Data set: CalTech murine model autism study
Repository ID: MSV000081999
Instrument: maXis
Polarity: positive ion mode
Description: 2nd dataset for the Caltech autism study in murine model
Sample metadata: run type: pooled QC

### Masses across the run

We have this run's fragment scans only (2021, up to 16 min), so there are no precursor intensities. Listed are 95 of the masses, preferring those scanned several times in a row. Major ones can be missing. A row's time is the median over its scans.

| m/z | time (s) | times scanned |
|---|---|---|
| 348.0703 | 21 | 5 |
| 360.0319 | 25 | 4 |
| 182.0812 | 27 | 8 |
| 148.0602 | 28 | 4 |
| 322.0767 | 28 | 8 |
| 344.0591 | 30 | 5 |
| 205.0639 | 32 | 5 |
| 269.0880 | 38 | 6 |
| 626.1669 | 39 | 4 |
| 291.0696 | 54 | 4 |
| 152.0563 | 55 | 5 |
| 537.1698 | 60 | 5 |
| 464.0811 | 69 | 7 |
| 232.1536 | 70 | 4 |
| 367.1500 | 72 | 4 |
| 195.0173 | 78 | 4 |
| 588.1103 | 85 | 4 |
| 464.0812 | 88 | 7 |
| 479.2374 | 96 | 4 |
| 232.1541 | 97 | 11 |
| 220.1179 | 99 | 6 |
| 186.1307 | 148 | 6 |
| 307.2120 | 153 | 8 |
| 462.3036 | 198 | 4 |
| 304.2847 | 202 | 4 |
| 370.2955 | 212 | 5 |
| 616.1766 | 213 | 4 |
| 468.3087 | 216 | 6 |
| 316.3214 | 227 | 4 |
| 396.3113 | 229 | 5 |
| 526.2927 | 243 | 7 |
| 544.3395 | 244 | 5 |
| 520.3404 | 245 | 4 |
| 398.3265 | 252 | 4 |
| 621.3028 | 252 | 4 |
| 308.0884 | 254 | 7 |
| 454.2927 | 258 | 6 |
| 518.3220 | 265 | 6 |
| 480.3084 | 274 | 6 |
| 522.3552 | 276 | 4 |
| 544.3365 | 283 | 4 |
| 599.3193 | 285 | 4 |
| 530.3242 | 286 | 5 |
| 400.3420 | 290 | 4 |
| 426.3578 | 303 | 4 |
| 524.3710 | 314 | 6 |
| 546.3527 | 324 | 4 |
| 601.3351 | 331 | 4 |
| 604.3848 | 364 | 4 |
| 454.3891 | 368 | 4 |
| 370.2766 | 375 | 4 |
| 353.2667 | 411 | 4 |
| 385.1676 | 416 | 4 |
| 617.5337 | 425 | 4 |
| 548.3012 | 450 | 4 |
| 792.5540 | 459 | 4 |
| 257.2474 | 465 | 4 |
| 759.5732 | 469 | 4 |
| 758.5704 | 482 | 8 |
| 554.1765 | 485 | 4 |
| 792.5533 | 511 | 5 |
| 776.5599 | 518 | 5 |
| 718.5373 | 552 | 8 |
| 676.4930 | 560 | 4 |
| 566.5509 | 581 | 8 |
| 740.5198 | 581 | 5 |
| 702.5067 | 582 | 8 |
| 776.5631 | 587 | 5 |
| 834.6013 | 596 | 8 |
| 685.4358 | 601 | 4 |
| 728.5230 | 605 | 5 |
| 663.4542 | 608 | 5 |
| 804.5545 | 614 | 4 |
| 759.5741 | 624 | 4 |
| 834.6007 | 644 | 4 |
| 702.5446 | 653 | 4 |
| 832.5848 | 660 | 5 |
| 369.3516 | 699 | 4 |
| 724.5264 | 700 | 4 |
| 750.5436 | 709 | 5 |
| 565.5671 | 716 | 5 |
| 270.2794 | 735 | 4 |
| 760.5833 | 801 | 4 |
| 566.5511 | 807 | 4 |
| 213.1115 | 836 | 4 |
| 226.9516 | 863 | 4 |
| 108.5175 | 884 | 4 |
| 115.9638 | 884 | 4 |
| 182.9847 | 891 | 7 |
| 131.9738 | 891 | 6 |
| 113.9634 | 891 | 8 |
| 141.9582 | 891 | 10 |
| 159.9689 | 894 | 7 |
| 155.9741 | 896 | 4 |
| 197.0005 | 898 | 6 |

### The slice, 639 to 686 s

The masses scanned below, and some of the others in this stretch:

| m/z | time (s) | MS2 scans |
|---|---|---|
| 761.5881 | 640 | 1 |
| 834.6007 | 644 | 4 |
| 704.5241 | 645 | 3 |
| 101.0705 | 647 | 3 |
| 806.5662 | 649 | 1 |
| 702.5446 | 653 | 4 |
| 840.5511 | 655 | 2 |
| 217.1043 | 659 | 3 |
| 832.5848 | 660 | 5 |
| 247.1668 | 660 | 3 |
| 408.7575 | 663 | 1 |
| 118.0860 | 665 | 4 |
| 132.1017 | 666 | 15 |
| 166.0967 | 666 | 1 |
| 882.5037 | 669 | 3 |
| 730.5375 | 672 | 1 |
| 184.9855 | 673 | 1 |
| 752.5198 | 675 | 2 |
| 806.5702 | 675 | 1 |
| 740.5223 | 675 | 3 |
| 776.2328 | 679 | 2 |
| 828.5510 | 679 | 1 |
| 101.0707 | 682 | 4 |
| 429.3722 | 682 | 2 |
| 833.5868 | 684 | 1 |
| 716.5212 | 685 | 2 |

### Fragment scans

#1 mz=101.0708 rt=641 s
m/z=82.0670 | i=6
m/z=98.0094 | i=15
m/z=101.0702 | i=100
Ion formula probably C4H9N2O+. A better scan would help confirm this.

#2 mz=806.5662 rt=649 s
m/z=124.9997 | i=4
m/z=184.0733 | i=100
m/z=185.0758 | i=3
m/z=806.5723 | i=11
Likely formula C46H80NO8P ([M+H]+, ion C46H81NO8P+). Estimated probability 0.89.
Assigned peaks:
- 184.0733: C5H15NO4P+
- 806.5723: C46H81NO8P+ (precursor)

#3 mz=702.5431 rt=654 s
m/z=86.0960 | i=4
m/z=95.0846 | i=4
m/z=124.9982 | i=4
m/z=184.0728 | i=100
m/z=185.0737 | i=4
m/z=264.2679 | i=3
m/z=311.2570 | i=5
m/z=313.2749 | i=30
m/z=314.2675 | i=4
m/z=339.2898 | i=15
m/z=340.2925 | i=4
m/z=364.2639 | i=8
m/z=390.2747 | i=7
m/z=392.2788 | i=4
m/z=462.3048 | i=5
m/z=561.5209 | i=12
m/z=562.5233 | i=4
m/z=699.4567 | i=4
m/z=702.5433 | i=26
Ion formula probably C39H77NO7P+. Estimated probability 0.83.
Assigned peaks:
- 184.0728: C5H15NO4P+
- 311.2570: C19H35O3+
- 313.2749: C22H35N+•
- 314.2675: C18H36NO3+
- 339.2898: C21H39O3+
- 364.2639: C25H34NO+
- 390.2747: C20H41NO4P+
- 561.5209: C37H69O3+
- 702.5433: C39H77NO7P+ (precursor)

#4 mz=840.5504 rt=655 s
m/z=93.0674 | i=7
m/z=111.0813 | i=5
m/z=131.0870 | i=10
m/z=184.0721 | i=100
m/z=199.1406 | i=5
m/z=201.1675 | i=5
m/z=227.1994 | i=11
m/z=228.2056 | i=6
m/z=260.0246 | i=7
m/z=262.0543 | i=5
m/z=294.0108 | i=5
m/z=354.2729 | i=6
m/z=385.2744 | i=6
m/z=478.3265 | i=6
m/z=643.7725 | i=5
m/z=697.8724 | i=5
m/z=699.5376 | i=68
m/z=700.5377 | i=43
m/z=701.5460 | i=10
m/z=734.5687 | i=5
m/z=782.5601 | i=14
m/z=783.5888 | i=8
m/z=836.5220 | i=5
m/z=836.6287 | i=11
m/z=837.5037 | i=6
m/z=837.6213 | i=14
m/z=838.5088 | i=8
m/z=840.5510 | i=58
Ion formula probably C49H79NO8P+.

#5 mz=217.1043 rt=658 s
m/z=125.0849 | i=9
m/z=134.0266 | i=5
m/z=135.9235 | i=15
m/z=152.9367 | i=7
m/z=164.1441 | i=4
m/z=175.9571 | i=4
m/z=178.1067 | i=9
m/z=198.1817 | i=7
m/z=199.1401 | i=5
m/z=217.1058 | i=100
Reads as inorganic or metal-containing ion. A better scan would help confirm this. Estimated probability 0.76.

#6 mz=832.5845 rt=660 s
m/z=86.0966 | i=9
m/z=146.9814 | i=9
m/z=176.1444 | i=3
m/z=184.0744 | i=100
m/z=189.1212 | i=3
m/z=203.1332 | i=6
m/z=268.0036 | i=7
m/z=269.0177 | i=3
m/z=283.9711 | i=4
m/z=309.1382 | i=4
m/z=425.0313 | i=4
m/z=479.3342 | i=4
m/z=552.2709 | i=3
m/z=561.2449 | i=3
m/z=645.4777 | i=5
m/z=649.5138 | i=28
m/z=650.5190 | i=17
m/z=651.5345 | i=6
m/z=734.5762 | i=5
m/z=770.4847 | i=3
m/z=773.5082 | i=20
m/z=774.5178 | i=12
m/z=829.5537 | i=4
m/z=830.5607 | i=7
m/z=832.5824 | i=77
Ion formula probably C46H84NNaO8P+. Estimated probability 0.61. Likely class: Glycerophospholipids.
Assigned peaks:
- 86.0966: C5H12N+
- 146.9814: C2H5NaO4P+
- 651.5345: C43H71O4+
- 773.5082: C43H75NaO8P+ (C3H9N lost)
- 774.5178: C43H76NaO8P+•
- 832.5824: C46H84NNaO8P+ (precursor)

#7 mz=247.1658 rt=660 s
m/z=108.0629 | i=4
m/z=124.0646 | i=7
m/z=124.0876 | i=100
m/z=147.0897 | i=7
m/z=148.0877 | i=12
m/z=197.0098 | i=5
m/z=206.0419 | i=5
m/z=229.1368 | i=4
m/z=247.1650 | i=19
Ion formula probably C12H19N6+. A better scan would help confirm this. Estimated probability 0.86.
Assigned peaks:
- 124.0876: C6H10N3+
- 247.1650: C12H19N6+ (precursor)

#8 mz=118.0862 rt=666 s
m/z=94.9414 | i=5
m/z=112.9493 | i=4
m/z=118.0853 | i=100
Ion formula probably C5H12NO2+. A better scan would help confirm this.

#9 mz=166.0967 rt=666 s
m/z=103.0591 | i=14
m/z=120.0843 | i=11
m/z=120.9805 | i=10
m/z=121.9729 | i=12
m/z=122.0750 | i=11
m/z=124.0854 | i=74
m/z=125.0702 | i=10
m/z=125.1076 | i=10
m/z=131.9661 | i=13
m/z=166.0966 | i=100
Ion formula probably C8H12N3O+. A better scan would help confirm this.

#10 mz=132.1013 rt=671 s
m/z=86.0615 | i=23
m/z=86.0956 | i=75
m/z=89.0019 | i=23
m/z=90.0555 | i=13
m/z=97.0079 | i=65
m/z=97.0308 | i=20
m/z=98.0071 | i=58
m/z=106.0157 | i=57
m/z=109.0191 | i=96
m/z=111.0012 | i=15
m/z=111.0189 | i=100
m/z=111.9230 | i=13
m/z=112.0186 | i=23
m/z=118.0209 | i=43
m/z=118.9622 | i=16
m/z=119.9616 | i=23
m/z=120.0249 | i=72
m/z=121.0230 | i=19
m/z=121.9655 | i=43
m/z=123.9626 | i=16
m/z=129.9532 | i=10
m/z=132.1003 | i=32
Ion formula probably C6H14NO2+. Some main peaks are unassigned, so the spectrum may be mixed.

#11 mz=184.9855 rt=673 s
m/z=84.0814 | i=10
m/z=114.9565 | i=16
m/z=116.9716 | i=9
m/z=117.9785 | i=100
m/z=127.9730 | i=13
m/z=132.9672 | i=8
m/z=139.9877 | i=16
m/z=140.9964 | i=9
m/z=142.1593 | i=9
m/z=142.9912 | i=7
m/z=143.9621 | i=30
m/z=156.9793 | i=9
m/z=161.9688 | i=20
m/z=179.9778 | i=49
Reads as inorganic or metal-containing ion. Estimated probability 0.80.

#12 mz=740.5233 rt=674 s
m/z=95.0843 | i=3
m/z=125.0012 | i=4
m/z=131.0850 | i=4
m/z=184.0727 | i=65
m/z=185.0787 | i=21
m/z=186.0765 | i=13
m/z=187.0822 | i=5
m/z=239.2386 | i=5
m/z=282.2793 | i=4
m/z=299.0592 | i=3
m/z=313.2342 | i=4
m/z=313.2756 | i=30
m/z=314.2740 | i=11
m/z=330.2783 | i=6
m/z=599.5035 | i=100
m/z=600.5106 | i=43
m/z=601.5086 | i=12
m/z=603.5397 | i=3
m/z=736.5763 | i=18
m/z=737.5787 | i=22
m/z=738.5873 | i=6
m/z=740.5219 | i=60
The ion is C41H75NO8P+. Estimated probability 1.00. Likely class: Glycerophospholipids.
Assigned peaks:
- 184.0727: C5H15NO4P+
- 282.2793: C18H36NO+
- 313.2756: C22H35N+•
- 330.2783: C22H36NO+
- 599.5035: C39H67O4+
- 600.5106: C35H71NO4P+
- 740.5219: C41H75NO8P+ (precursor)

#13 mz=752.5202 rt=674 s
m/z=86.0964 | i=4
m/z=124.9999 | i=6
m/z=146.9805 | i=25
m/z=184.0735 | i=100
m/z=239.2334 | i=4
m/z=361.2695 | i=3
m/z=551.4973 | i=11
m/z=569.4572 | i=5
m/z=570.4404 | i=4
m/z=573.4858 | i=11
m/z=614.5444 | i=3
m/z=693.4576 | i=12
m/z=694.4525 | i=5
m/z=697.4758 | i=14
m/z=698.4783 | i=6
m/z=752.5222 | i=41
The ion is C40H76NNaO8P+. This ion alone may not settle the call. Estimated probability 0.96.
Assigned peaks:
- 569.4572: C37H61O4+
- 697.4758: C37H71NaO8P+ (C3H5N lost)
- 752.5222: C40H76NNaO8P+ (precursor)

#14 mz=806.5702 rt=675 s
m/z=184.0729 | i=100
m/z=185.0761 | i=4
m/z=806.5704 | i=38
Likely formula C46H80NO8P ([M+H]+, ion C46H81NO8P+). Estimated probability 0.84. Likely class: Glycerophospholipids. A better scan would help confirm this.
Assigned peaks:
- 184.0729: C5H15NO4P+
- 806.5704: C46H81NO8P+ (precursor)

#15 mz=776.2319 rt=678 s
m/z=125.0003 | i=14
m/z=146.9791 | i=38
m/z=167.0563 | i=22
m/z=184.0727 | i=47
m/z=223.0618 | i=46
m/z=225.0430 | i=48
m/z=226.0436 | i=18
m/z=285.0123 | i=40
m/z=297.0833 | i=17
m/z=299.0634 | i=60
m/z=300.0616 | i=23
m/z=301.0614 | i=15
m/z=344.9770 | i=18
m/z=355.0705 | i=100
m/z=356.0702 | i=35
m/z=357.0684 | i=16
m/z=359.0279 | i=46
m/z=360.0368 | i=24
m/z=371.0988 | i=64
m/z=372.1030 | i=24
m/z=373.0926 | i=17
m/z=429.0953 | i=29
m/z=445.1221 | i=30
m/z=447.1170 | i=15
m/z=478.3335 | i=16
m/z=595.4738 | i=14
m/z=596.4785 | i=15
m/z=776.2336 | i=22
Reads as siloxane background ion. Estimated probability 0.95.

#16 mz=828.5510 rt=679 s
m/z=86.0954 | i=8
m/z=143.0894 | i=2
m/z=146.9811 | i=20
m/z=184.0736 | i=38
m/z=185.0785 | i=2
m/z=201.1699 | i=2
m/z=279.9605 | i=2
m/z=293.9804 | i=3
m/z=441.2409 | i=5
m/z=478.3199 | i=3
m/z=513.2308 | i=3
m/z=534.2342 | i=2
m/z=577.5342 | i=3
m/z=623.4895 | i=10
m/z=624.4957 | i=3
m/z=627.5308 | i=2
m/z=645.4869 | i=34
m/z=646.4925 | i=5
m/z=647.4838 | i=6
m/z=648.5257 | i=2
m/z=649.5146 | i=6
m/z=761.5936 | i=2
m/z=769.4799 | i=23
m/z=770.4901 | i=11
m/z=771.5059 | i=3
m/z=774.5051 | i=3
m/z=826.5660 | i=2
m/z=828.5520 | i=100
Appears at about the same time as scan 14, and together they fit one molecule, C46H80NO8P, as [M+H]+ there and [M+Na]+ here. So this ion is probably C46H80NNaO8P+.
Assigned peaks:
- 86.0954: C5H12N+
- 146.9811: C2H5NaO4P+
- 577.5342: C41H69O+
- 769.4799: C43H71NaO8P+ (C3H9N lost)
- 828.5520: C46H80NNaO8P+ (precursor)

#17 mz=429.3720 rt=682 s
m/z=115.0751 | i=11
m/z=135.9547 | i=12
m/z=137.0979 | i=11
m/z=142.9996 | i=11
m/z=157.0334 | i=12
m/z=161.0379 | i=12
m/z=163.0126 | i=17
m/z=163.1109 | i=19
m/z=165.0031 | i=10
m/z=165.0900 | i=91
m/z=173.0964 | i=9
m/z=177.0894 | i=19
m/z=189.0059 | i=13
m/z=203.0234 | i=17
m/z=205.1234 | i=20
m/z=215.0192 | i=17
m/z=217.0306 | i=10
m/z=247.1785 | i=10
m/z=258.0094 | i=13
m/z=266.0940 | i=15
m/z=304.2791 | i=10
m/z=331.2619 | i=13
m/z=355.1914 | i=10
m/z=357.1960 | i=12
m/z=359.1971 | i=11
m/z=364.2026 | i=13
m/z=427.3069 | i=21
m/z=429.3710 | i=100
Ion formula probably C29H49O2+.

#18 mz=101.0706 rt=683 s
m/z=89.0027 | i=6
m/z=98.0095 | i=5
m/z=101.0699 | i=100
The ion is C4H9N2O+. A better scan would help confirm this.

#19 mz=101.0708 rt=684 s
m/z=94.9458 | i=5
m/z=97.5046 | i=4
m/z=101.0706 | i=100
The ion is C4H9N2O+. A better scan would help confirm this.

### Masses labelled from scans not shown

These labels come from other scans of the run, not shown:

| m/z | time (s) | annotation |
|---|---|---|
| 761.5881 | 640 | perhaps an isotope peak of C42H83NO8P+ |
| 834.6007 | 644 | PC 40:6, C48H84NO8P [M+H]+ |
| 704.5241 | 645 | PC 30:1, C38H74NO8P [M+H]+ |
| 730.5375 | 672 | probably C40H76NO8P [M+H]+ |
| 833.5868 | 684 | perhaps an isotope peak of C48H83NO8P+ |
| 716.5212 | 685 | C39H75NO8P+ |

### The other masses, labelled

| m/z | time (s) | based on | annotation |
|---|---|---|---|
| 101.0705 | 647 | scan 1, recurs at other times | tentatively C4H9N2O+ (perhaps background, or a peak's tail) |
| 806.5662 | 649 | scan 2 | probably C46H80NO8P [M+H]+ |
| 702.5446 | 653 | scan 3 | tentatively C39H77NO7P+ |
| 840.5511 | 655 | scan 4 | tentatively C49H79NO8P+ |
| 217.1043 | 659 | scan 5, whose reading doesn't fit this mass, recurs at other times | no label (perhaps background, or a peak's tail) |
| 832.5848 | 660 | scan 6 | tentatively C46H84NNaO8P+ |
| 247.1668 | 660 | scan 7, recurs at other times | tentatively C12H19N6+ (perhaps background, or a peak's tail) |
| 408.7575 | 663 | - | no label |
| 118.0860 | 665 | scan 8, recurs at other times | tentatively C5H12NO2+ (perhaps background, or a peak's tail) |
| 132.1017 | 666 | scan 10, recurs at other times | tentatively C6H14NO2+ (the spectrum may be mixed) (perhaps background, or a peak's tail) |
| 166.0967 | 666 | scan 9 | tentatively C8H12N3O+ |
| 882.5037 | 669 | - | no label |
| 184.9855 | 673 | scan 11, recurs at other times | probably an inorganic or metal-containing ion (perhaps background, or a peak's tail) |
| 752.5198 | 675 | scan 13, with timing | probably [M+Na]+ of the molecule that gives 730.5375 (C40H76NO8P) |
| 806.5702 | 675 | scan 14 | probably C46H80NO8P [M+H]+ |
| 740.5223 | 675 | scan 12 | C41H75NO8P+ |
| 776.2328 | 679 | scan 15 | probably a siloxane background ion |
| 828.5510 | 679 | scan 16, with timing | probably [M+Na]+ of the molecule that gives 806.5702 (C46H80NO8P) |
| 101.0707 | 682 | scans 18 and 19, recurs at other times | probably C4H9N2O+ (perhaps background, or a peak's tail) |
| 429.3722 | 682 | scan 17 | tentatively C29H49O2+ |

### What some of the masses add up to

- At 672 s, 2 masses probably come from one molecule, C40H76NO8P: 730.5375 [M+H]+ and 752.5198 [M+Na]+.
- At 675 s, 2 masses probably come from one molecule, C46H80NO8P: 806.5702 [M+H]+ and 828.5510 [M+Na]+.